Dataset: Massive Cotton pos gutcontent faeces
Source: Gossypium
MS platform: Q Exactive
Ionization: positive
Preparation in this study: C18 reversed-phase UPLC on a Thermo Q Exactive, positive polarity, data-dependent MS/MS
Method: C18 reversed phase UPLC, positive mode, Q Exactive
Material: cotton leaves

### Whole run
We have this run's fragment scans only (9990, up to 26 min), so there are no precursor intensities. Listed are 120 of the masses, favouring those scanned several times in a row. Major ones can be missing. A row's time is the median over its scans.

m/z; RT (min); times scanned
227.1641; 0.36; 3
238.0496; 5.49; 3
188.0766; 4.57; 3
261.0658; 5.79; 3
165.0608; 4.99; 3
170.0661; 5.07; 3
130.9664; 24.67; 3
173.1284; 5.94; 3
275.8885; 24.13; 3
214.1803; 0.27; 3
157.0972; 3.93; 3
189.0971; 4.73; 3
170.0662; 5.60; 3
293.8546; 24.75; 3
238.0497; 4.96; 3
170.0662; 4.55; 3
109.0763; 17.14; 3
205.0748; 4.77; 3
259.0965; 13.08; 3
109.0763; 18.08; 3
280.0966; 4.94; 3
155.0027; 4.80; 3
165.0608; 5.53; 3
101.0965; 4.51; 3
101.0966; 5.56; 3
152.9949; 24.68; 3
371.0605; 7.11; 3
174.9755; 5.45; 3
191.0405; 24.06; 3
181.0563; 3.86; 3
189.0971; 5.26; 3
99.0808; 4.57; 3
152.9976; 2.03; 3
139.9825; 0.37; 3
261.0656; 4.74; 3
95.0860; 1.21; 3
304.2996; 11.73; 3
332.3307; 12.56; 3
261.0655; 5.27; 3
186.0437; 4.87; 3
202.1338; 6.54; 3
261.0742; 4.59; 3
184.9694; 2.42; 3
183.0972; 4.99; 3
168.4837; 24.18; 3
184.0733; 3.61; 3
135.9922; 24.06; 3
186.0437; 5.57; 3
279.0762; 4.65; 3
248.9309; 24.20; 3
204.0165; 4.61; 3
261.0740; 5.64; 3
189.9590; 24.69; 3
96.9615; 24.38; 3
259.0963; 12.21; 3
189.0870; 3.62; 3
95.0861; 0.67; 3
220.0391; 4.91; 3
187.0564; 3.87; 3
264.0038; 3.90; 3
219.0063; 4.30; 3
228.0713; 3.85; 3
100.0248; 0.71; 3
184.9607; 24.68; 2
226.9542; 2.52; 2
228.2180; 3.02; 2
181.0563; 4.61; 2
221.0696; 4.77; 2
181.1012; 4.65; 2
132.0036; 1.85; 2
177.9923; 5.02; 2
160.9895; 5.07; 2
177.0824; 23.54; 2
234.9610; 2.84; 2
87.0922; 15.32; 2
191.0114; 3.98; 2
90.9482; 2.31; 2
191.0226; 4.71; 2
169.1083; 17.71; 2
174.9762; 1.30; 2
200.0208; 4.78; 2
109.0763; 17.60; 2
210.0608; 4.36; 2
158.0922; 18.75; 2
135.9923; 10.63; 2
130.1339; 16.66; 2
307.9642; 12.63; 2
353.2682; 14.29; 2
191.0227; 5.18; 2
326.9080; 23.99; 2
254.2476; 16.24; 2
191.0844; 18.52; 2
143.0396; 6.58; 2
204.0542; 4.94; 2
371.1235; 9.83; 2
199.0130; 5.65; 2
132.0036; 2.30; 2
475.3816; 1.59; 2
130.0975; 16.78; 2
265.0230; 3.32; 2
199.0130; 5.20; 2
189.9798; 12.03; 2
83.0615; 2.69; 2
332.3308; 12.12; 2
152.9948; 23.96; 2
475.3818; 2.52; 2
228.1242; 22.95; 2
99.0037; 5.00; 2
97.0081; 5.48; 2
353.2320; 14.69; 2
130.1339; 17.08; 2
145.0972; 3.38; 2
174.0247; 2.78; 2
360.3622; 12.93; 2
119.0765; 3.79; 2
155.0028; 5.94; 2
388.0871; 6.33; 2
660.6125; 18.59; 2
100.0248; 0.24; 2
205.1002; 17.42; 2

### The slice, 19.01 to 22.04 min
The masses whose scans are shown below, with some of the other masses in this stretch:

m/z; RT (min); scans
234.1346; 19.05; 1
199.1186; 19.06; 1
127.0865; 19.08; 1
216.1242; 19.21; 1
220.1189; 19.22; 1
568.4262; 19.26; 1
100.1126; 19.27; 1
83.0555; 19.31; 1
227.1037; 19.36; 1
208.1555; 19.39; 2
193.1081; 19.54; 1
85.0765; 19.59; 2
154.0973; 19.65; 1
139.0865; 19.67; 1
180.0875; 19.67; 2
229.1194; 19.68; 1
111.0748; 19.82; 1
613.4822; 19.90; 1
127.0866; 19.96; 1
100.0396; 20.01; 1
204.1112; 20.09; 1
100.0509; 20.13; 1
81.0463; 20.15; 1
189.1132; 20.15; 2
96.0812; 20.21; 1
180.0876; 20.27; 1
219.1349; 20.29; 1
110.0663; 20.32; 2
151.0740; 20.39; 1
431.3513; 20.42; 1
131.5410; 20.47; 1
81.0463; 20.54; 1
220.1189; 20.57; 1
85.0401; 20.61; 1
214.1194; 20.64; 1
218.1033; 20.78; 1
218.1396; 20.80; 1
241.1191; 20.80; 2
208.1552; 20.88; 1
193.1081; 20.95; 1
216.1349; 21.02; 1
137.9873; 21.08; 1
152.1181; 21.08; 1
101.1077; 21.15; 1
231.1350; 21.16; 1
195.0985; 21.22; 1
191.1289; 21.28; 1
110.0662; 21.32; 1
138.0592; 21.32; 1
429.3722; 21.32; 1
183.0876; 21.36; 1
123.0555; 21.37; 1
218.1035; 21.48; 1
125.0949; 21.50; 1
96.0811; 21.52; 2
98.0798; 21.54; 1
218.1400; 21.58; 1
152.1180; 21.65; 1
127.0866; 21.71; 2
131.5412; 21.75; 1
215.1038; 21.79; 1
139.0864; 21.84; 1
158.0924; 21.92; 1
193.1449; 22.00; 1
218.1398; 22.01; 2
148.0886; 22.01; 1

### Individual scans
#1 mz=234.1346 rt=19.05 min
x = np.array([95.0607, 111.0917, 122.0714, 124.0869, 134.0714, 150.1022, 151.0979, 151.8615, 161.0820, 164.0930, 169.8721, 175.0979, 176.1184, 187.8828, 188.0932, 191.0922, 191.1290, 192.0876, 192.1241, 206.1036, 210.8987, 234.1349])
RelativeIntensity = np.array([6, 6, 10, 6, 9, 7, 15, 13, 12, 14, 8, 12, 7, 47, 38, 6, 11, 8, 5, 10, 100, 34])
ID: Tentative composition C11H16N5O+. This ion alone may not settle the call.

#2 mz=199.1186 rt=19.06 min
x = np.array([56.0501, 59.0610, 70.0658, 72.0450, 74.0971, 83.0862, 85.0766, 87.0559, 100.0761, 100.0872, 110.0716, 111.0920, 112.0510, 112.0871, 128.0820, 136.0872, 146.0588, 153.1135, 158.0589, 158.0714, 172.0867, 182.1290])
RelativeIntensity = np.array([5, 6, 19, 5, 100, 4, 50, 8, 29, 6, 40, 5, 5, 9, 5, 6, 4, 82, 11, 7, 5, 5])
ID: Likely formula C8H14N4O2 ([M+H]+, ion C8H15N4O2+). (p = 0.74).
Peak formulas, by exact mass:
- 56.0501 C3H6N+
- 59.0610 C2H7N2+
- 70.0658 C4H8N+
- 72.0450 C3H6NO+
- 74.0971 C4H12N+
- 83.0862 C6H11+
- 85.0766 C4H9N2+
- 87.0559 C3H7N2O+
- 100.0761 C5H10NO+ (C3H5N3O lost)
- 100.0872 C4H10N3+ (C4H5NO2 lost)
- 110.0716 C5H8N3+ (C3H7NO2 lost)
- 111.0920 C6H11N2+ (C2H4N2O2 lost)
- 112.0510 C4H6N3O+ (C4H9NO lost)
- 112.0871 C5H10N3+ (C3H5NO2 lost)
- 128.0820 C5H10N3O+ (C3H5NO lost)
- 136.0872 C7H10N3+ (CH5NO2 lost)
- 153.1135 C7H13N4+ (CH2O2 lost)

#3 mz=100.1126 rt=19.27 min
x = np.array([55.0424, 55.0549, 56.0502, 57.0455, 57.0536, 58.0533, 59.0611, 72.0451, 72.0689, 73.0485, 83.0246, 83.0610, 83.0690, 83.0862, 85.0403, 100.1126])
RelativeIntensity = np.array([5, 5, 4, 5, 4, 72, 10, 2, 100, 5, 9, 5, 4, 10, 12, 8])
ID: Small ions: 83.0862 C6H11+. No formula scored well. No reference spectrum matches.

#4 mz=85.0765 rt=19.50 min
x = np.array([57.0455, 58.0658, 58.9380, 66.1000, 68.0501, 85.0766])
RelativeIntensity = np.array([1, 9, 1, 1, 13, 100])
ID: Ion formula C4H9N2+; adduct and structure open. (p = 1.00).
Peak formulas, by exact mass:
- 57.0455 C2H5N2+ (C2H4 lost)
- 58.0658 C3H8N+ (HCN lost)
- 68.0501 C4H6N+ (NH3 lost)
- 85.0766 C4H9N2+ precursor
Structure candidates for C4H8N2 [M+H]+, most likely first:
- 4-aminobutanenitrile, N#CCCCN: 0.23
- 3,4-dihydro-2H-pyrrol-5-amine, NC1=NCCC1: 0.04
- not listed: 0.73

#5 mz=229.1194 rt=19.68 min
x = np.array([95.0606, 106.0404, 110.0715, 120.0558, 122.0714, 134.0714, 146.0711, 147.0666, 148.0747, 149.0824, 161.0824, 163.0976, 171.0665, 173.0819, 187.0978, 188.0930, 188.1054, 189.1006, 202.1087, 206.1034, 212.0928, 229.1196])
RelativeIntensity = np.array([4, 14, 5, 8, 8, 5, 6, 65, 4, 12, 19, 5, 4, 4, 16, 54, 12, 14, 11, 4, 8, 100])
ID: Ion formula C11H13N6+; adduct and structure open. This ion alone may not settle the call. (p = 0.95).
Peak formulas, by exact mass:
- 95.0606 C5H7N2+
- 106.0404 C5H4N3+
- 110.0715 C5H8N3+
- 120.0558 C6H6N3+
- 122.0714 C6H8N3+
- 134.0714 C7H8N3+ (C4H5N3 lost)
- 146.0711 C8H8N3+ (C3H5N3 lost)
- 147.0666 C7H7N4+ (C4H6N2 lost)
- 149.0824 C7H9N4+ (C4H4N2 lost)
- 161.0824 C8H9N4+ (C3H4N2 lost)
- 163.0976 C8H11N4+ (C3H2N2 lost)
- 171.0665 C9H7N4+ (C2H6N2 lost)
- 173.0819 C9H9N4+ (C2H4N2 lost)
- 187.0978 C10H11N4+ (CH2N2 lost)
- 188.0930 C9H10N5+ (C2H3N lost)
- 188.1054 C10H12N4+•
- 189.1006 C9H11N5+•
- 202.1087 C10H12N5+ (HCN lost)
- 212.0928 C11H10N5+ (NH3 lost)
- 229.1196 C11H13N6+ precursor

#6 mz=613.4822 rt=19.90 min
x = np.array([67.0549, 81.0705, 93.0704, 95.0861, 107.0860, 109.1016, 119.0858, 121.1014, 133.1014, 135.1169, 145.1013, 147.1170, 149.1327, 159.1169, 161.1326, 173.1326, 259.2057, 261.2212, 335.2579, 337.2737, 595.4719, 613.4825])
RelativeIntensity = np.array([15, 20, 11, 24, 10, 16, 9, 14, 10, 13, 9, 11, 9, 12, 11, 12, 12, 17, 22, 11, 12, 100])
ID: Likely formula C39H64O5 ([M+H]+, ion C39H65O5+). (p = 0.98). Likely class: Glycerolipids.
Peak formulas, by exact mass:
- 67.0549 C5H7+
- 81.0705 C6H9+
- 93.0704 C7H9+
- 95.0861 C7H11+
- 107.0860 C8H11+
- 109.1016 C8H13+
- 119.0858 C9H11+
- 121.1014 C9H13+
- 133.1014 C10H13+
- 135.1169 C10H15+
- 145.1013 C11H13+
- 147.1170 C11H15+
- 149.1327 C11H17+
- 159.1169 C12H15+
- 161.1326 C12H17+
- 173.1326 C13H17+
- 259.2057 C18H27O+
- 261.2212 C18H29O+
- 335.2579 C21H35O3+
- 337.2737 C21H37O3+
- 595.4719 C39H63O4+ (H2O lost)
- 613.4825 C39H65O5+ precursor

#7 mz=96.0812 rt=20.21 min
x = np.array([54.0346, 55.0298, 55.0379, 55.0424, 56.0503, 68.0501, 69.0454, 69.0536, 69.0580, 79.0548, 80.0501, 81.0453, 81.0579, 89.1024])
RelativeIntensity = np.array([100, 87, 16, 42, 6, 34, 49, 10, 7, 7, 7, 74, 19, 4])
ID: Tentative composition C6H10N+. Possibly formed in the source.

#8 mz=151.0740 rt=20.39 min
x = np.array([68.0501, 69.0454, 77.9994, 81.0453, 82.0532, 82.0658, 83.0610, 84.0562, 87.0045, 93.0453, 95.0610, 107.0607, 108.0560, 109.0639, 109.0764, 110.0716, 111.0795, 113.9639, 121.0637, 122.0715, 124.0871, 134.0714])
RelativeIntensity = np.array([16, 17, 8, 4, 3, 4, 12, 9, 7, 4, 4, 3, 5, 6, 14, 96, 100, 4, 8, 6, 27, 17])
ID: Small ions: 134.0714 C7H8N3+, 122.0715 C6H8N3+, 110.0716 C5H8N3+, 109.0764 C6H9N2+, 84.0562 C3H6N3+, 83.0610 C4H7N2+. Possible markers: 110.0716 (histidine immonium). No formula scored well. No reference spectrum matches.

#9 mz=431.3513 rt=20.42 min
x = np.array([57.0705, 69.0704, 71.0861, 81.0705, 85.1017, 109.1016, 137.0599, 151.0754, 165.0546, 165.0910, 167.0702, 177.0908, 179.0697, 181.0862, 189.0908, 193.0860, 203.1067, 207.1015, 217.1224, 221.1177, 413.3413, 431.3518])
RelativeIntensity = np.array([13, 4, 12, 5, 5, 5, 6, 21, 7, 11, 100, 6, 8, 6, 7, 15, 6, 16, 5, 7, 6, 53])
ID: Ion formula C28H47O3+; adduct and structure open. (p = 0.99). Likely class: Prenol lipids.
Peak formulas, by exact mass:
- 57.0705 C4H9+
- 69.0704 C5H9+
- 71.0861 C5H11+
- 81.0705 C6H9+
- 85.1017 C6H13+
- 109.1016 C8H13+
- 137.0599 C8H9O2+
- 151.0754 C9H11O2+
- 165.0546 C9H9O3+
- 165.0910 C10H13O2+
- 167.0702 C9H11O3+
- 177.0908 C11H13O2+
- 181.0862 C10H13O3+
- 189.0908 C12H13O2+
- 193.0860 C11H13O3+
- 203.1067 C13H15O2+
- 207.1015 C12H15O3+
- 217.1224 C14H17O2+
- 221.1177 C13H17O3+
- 413.3413 C28H45O2+ (H2O lost)
- 431.3518 C28H47O3+ precursor

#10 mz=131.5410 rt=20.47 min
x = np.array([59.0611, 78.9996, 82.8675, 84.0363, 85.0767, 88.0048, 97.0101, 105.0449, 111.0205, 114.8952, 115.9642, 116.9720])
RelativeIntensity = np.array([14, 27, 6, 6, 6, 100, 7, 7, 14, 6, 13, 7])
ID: No formula scored well. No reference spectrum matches.

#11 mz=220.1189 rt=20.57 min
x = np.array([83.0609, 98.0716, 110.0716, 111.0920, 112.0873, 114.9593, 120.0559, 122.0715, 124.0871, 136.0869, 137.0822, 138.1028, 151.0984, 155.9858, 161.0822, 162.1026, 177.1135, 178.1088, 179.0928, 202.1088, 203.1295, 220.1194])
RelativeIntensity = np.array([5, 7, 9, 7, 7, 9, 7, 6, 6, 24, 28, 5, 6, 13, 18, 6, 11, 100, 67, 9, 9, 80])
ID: Tentative composition C10H14N5O+. (p = 0.69).
Peak formulas, by exact mass:
- 83.0609 C4H7N2+
- 98.0716 C4H8N3+
- 110.0716 C5H8N3+
- 111.0920 C6H11N2+
- 112.0873 C5H10N3+
- 120.0559 C6H6N3+
- 122.0715 C6H8N3+ (C4H6N2O lost)
- 124.0871 C6H10N3+ (C4H4N2O lost)
- 136.0869 C7H10N3+ (C3H4N2O lost)
- 137.0822 C6H9N4+ (C4H5NO lost)
- 138.1028 C7H12N3+ (C3H2N2O lost)
- 151.0984 C7H11N4+ (C3H3NO lost)
- 161.0822 C8H9N4+ (C2H5NO lost)
- 162.1026 C9H12N3+ (CH2N2O lost)
- 178.1088 C8H12N5+ (C2H2O lost)
- 179.0928 C8H11N4O+ (C2H3N lost)
- 202.1088 C10H12N5+ (H2O lost)
- 220.1194 C10H14N5O+ precursor

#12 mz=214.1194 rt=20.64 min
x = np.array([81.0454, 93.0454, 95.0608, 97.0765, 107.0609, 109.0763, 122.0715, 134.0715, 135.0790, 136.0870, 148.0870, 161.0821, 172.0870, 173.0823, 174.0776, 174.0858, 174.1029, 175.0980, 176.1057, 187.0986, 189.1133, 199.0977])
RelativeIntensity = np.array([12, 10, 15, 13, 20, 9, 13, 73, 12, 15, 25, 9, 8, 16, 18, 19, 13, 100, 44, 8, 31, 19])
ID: Small ions: 172.0870 C10H10N3+, 148.0870 C8H10N3+, 136.0870 C7H10N3+, 122.0715 C6H8N3+, 109.0763 C6H9N2+, 107.0609 C6H7N2+, 97.0765 C5H9N2+, 95.0608 C5H7N2+, 93.0454 C5H5N2+, 81.0454 C4H5N2+. No formula scored well. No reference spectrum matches.

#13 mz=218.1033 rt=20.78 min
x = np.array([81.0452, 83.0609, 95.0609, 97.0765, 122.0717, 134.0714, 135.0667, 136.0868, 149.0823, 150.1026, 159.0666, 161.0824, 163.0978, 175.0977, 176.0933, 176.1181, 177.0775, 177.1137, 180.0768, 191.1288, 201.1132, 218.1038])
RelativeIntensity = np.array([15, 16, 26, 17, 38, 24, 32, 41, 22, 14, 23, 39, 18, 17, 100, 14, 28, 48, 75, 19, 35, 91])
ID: Ion formula C10H12N5O+; adduct and structure open. This ion alone may not settle the call. (p = 0.91).
Peak formulas, by exact mass:
- 81.0452 C4H5N2+
- 83.0609 C4H7N2+
- 95.0609 C5H7N2+
- 97.0765 C5H9N2+
- 122.0717 C6H8N3+ (C4H4N2O lost)
- 134.0714 C7H8N3+ (C3H4N2O lost)
- 135.0667 C6H7N4+ (C4H5NO lost)
- 136.0868 C7H10N3+ (C3H2N2O lost)
- 149.0823 C7H9N4+ (C3H3NO lost)
- 150.1026 C8H12N3+ (C2N2O lost)
- 159.0666 C8H7N4+ (C2H5NO lost)
- 161.0824 C8H9N4+ (C2H3NO lost)
- 163.0978 C8H11N4+ (C2HNO lost)
- 175.0977 C9H11N4+ (HNCO lost)
- 176.0933 C8H10N5+ (C2H2O lost)
- 177.0775 C8H9N4O+ (C2H3N lost)
- 218.1038 C10H12N5O+ precursor

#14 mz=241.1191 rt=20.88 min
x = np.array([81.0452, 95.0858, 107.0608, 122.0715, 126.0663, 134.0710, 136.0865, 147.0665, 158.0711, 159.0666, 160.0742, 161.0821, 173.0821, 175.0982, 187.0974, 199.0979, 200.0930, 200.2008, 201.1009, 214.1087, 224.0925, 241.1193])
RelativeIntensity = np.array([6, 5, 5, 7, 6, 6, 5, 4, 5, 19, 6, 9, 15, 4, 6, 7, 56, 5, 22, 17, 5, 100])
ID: Tentative composition C12H13N6+. This ion alone may not settle the call. (p = 0.86).
Peak formulas, by exact mass:
- 81.0452 C4H5N2+
- 107.0608 C6H7N2+
- 122.0715 C6H8N3+
- 134.0710 C7H8N3+
- 136.0865 C7H10N3+
- 147.0665 C7H7N4+ (C5H6N2 lost)
- 158.0711 C9H8N3+ (C3H5N3 lost)
- 159.0666 C8H7N4+ (C4H6N2 lost)
- 160.0742 C8H8N4+•
- 161.0821 C8H9N4+ (C4H4N2 lost)
- 173.0821 C9H9N4+ (C3H4N2 lost)
- 175.0982 C9H11N4+ (C3H2N2 lost)
- 199.0979 C11H11N4+ (CH2N2 lost)
- 200.0930 C10H10N5+ (C2H3N lost)
- 201.1009 C10H11N5+•
- 214.1087 C11H12N5+ (HCN lost)
- 241.1193 C12H13N6+ precursor

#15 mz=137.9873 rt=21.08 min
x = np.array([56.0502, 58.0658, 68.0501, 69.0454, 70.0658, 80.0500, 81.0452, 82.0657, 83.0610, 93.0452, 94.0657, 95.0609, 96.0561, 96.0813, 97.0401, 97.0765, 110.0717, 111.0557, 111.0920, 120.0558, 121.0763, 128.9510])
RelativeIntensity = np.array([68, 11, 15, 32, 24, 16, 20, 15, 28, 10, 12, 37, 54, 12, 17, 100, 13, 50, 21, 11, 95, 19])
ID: No formula scored well. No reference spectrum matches.

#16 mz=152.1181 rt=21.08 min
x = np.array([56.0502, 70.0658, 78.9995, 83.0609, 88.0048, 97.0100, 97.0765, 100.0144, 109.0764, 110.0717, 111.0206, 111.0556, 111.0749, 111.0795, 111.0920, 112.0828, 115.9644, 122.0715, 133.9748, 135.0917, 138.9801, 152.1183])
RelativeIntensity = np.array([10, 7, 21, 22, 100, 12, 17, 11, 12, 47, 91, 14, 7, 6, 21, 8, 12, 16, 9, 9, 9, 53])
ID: Tentative composition C8H14N3+.

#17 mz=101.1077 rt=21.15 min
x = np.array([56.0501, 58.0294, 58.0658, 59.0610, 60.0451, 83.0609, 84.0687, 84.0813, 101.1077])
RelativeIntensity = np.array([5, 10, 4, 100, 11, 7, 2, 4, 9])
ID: Likely formula C5H12N2 ([M+H]+, ion C5H13N2+). (p = 0.94).
Peak formulas, by exact mass:
- 56.0501 C3H6N+ (C2H7N lost)
- 58.0658 C3H8N+ (C2H5N lost)
- 59.0610 C2H7N2+ (C3H6 lost)
- 84.0813 C5H10N+ (NH3 lost)
- 101.1077 C5H13N2+ precursor

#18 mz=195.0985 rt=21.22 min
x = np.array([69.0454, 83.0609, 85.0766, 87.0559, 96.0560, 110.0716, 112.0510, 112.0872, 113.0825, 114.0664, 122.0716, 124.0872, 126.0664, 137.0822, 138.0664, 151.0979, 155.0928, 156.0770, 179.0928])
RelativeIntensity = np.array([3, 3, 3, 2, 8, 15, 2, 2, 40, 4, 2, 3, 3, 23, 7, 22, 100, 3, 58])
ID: Small ions: 138.0664 C6H8N3O+, 113.0825 C4H9N4+, 110.0716 C5H8N3+, 96.0560 C4H6N3+. No formula scored well. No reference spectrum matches.

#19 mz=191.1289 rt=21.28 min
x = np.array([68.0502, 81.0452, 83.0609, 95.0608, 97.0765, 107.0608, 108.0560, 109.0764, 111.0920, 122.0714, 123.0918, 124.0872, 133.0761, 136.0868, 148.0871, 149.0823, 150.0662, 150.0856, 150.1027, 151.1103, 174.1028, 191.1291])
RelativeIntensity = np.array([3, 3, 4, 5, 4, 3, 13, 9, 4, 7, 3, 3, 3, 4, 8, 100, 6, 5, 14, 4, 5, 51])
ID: Ion formula C10H15N4+; adduct and structure open. (p = 0.99).
Peak formulas, by exact mass:
- 83.0609 C4H7N2+
- 95.0608 C5H7N2+ (C5H8N2 lost)
- 97.0765 C5H9N2+ (C5H6N2 lost)
- 108.0560 C5H6N3+ (C5H9N lost)
- 109.0764 C6H9N2+ (C4H6N2 lost)
- 122.0714 C6H8N3+ (C4H7N lost)
- 148.0871 C8H10N3+ (C2H5N lost)
- 149.0823 C7H9N4+ (C3H6 lost)
- 150.1027 C8H12N3+ (C2H3N lost)
- 174.1028 C10H12N3+ (NH3 lost)
- 191.1291 C10H15N4+ precursor

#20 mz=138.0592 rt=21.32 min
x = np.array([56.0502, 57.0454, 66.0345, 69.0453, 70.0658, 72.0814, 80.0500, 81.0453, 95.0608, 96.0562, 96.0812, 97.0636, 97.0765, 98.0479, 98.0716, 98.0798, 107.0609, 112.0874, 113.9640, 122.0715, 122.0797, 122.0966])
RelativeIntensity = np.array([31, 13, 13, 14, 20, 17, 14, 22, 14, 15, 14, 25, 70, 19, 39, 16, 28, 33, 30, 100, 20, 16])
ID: Small ions: 72.0814 C4H10N+. No formula scored well. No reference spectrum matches.

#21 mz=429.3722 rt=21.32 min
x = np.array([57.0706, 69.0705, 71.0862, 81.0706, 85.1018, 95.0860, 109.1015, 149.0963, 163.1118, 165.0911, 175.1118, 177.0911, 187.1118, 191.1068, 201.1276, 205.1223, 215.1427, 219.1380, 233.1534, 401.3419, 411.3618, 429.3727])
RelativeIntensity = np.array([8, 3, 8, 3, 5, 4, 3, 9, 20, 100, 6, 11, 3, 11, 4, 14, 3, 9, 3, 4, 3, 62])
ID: Ion formula C29H49O2+; adduct and structure open. (p = 0.99). Likely class: Prenol lipids.
Peak formulas, by exact mass:
- 57.0706 C4H9+
- 71.0862 C5H11+
- 85.1018 C6H13+
- 95.0860 C7H11+
- 149.0963 C10H13O+
- 163.1118 C11H15O+
- 165.0911 C10H13O2+
- 175.1118 C12H15O+
- 177.0911 C11H13O2+
- 191.1068 C12H15O2+
- 205.1223 C13H17O2+
- 219.1380 C14H19O2+
- 429.3727 C29H49O2+ precursor
Structure candidates, most likely first:
- Cc1c(C)c2c(c(C)c1O)C=CC(C)(CCCC(C)CCCC(C)CCCC(C)C)O2 as [M+H]+: 0.12
- Tocopherylquinone, CC1=C(C)C(=O)C(CCC(C)(O)CCCC(C)CCCC(C)CCCC(C)C)=C(C)C1=O as [M+H-H2O]+: 0.09
- Cc1c(C)c2c(c(C)c1O)CCC(C)(CCCC(C)CCCC(C)CCCC(C)(C)O)O2 as [M+H-H2O]+: 0.04
- 13-hydroxy-alpha-tocopherol, Cc1c(C)c2c(c(C)c1O)CCC(C)(CCCC(C)CCCC(C)CCCC(C)CO)O2 as [M+H-H2O]+: 0.03
- not listed: 0.72

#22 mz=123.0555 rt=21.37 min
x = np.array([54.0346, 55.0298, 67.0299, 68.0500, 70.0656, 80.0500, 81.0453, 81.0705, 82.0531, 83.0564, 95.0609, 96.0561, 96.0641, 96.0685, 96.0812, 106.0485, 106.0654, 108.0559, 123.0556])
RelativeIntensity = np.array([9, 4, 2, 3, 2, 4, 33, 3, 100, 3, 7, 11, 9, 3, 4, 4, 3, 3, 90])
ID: Ion formula C6H7N2O+; adduct and structure open. (p = 1.00).
Peak formulas, by exact mass:
- 54.0346 C3H4N+ (C3H3NO lost)
- 80.0500 C5H6N+ (HNCO lost)
- 81.0453 C4H5N2+ (C2H2O lost)
- 95.0609 C5H7N2+ (CO lost)
- 123.0556 C6H7N2O+ precursor

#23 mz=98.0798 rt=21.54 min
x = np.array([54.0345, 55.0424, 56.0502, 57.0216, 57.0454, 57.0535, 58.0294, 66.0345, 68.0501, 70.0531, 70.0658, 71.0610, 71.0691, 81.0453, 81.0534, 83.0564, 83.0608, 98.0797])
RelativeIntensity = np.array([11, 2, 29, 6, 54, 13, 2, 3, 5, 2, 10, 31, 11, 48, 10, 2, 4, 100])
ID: Tentative composition C5H9N2+. The selected precursor is its M+1 isotope peak. (p = 0.59)

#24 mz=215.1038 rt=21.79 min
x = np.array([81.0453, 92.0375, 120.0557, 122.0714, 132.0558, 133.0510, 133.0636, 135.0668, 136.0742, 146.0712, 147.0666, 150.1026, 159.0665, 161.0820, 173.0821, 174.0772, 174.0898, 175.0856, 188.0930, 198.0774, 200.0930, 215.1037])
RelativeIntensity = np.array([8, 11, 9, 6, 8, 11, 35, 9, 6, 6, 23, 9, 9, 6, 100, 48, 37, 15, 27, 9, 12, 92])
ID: Ion formula C10H11N6+; adduct and structure open. This ion alone may not settle the call. (p = 0.94).
Peak formulas, by exact mass:
- 81.0453 C4H5N2+
- 92.0375 C5H4N2+•
- 120.0557 C6H6N3+ (C4H5N3 lost)
- 122.0714 C6H8N3+ (C4H3N3 lost)
- 132.0558 C7H6N3+ (C3H5N3 lost)
- 133.0510 C6H5N4+ (C4H6N2 lost)
- 133.0636 C7H7N3+•
- 146.0712 C8H8N3+ (C2H3N3 lost)
- 147.0666 C7H7N4+ (C3H4N2 lost)
- 159.0665 C8H7N4+ (C2H4N2 lost)
- 161.0820 C8H9N4+ (C2H2N2 lost)
- 173.0821 C9H9N4+ (CH2N2 lost)
- 174.0772 C8H8N5+ (C2H3N lost)
- 174.0898 C9H10N4+•
- 188.0930 C9H10N5+ (HCN lost)
- 198.0774 C10H8N5+ (NH3 lost)
- 215.1037 C10H11N6+ precursor

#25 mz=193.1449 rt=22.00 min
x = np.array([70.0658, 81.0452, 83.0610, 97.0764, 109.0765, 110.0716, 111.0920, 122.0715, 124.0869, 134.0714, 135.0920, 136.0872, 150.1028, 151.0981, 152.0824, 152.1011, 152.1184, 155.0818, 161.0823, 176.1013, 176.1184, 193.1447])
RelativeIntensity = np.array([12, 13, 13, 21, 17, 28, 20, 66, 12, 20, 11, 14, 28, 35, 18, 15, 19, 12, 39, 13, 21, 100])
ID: Tentative composition C10H17N4+. This spectrum alone may not be enough to confirm it. (p = 0.84).
Peak formulas, by exact mass:
- 70.0658 C4H8N+
- 81.0452 C4H5N2+
- 83.0610 C4H7N2+
- 97.0764 C5H9N2+ (C5H8N2 lost)
- 109.0765 C6H9N2+ (C4H8N2 lost)
- 110.0716 C5H8N3+ (C5H9N lost)
- 111.0920 C6H11N2+ (C4H6N2 lost)
- 122.0715 C6H8N3+ (C4H9N lost)
- 124.0869 C6H10N3+ (C4H7N lost)
- 134.0714 C7H8N3+ (C3H9N lost)
- 135.0920 C8H11N2+ (C2H6N2 lost)
- 136.0872 C7H10N3+ (C3H7N lost)
- 150.1028 C8H12N3+ (C2H5N lost)
- 151.0981 C7H11N4+ (C3H6 lost)
- 152.1184 C8H14N3+ (C2H3N lost)
- 176.1184 C10H14N3+ (NH3 lost)
- 193.1447 C10H17N4+ precursor

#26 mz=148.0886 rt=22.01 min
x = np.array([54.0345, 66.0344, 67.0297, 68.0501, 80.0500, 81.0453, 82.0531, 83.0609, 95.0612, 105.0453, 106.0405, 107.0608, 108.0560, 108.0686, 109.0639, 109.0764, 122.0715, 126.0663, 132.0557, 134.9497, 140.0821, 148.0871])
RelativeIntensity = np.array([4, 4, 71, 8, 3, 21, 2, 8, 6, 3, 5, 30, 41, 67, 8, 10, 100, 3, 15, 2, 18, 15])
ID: Tentative composition C8H10N3+. (p = 0.90).
Peak formulas, by exact mass:
- 67.0297 C3H3N2+ (C5H7N lost)
- 68.0501 C4H6N+ (C4H4N2 lost)
- 81.0453 C4H5N2+ (C4H5N lost)
- 83.0609 C4H7N2+ (C4H3N lost)
- 95.0612 C5H7N2+ (C3H3N lost)
- 106.0405 C5H4N3+ (C3H6 lost)
- 107.0608 C6H7N2+ (C2H3N lost)
- 108.0560 C5H6N3+ (C3H4 lost)
- 108.0686 C6H8N2+•
- 109.0764 C6H9N2+ (C2HN lost)
- 122.0715 C6H8N3+ (C2H2 lost)
- 132.0557 C7H6N3+ (CH4 lost)
- 148.0871 C8H10N3+ precursor

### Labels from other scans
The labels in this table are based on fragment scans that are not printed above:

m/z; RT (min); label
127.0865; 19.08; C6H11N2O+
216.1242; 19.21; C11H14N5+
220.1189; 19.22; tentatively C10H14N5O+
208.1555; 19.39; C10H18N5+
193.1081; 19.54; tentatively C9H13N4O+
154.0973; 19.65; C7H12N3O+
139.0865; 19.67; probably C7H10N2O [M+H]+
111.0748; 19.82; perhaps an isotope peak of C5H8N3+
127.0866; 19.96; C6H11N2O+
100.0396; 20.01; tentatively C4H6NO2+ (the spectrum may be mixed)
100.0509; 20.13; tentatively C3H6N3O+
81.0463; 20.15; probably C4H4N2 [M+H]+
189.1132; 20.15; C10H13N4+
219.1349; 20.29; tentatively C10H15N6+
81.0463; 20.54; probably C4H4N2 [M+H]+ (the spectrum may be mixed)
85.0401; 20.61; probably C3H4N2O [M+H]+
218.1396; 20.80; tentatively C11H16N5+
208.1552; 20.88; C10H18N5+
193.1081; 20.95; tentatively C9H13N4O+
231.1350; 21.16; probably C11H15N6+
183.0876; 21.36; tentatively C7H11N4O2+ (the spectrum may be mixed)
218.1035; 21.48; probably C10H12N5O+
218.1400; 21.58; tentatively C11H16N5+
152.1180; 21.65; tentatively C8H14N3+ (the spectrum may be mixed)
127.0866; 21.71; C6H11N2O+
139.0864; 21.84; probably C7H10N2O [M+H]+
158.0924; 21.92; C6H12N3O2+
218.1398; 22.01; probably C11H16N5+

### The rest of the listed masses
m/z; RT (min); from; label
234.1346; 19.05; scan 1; tentatively C11H16N5O+
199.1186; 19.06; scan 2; probably C8H14N4O2 [M+H]+
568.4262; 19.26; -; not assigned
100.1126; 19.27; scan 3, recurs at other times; not assigned (perhaps background, or a peak's tail)
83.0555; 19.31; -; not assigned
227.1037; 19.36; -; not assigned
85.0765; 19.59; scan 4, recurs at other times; C4H9N2+ (perhaps background, or a peak's tail)
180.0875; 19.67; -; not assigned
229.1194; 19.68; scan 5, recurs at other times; probably C11H13N6+ (perhaps background, or a peak's tail)
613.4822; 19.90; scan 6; probably C39H64O5 [M+H]+
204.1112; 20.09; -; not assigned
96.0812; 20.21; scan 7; tentatively C6H10N+
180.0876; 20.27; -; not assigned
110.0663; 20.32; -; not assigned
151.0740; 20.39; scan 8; not assigned
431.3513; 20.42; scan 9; C28H47O3+
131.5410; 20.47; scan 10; not assigned
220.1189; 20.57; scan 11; tentatively C10H14N5O+
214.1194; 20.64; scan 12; not assigned
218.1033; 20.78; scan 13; probably C10H12N5O+
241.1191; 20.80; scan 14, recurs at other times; tentatively C12H13N6+ (perhaps background, or a peak's tail)
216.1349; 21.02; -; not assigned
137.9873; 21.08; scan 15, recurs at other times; not assigned (perhaps background, or a peak's tail)
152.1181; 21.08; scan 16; tentatively C8H14N3+
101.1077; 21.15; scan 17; probably C5H12N2 [M+H]+
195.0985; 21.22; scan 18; not assigned
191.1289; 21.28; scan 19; C10H15N4+
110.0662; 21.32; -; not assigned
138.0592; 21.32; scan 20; not assigned
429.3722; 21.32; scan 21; C29H49O2+
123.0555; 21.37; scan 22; C6H7N2O+
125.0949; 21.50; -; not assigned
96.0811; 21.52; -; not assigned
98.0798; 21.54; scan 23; perhaps an isotope peak of C5H9N2+
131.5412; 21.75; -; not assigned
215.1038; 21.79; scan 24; probably C10H11N6+
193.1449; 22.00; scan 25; tentatively C10H17N4+
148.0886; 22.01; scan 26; tentatively C8H10N3+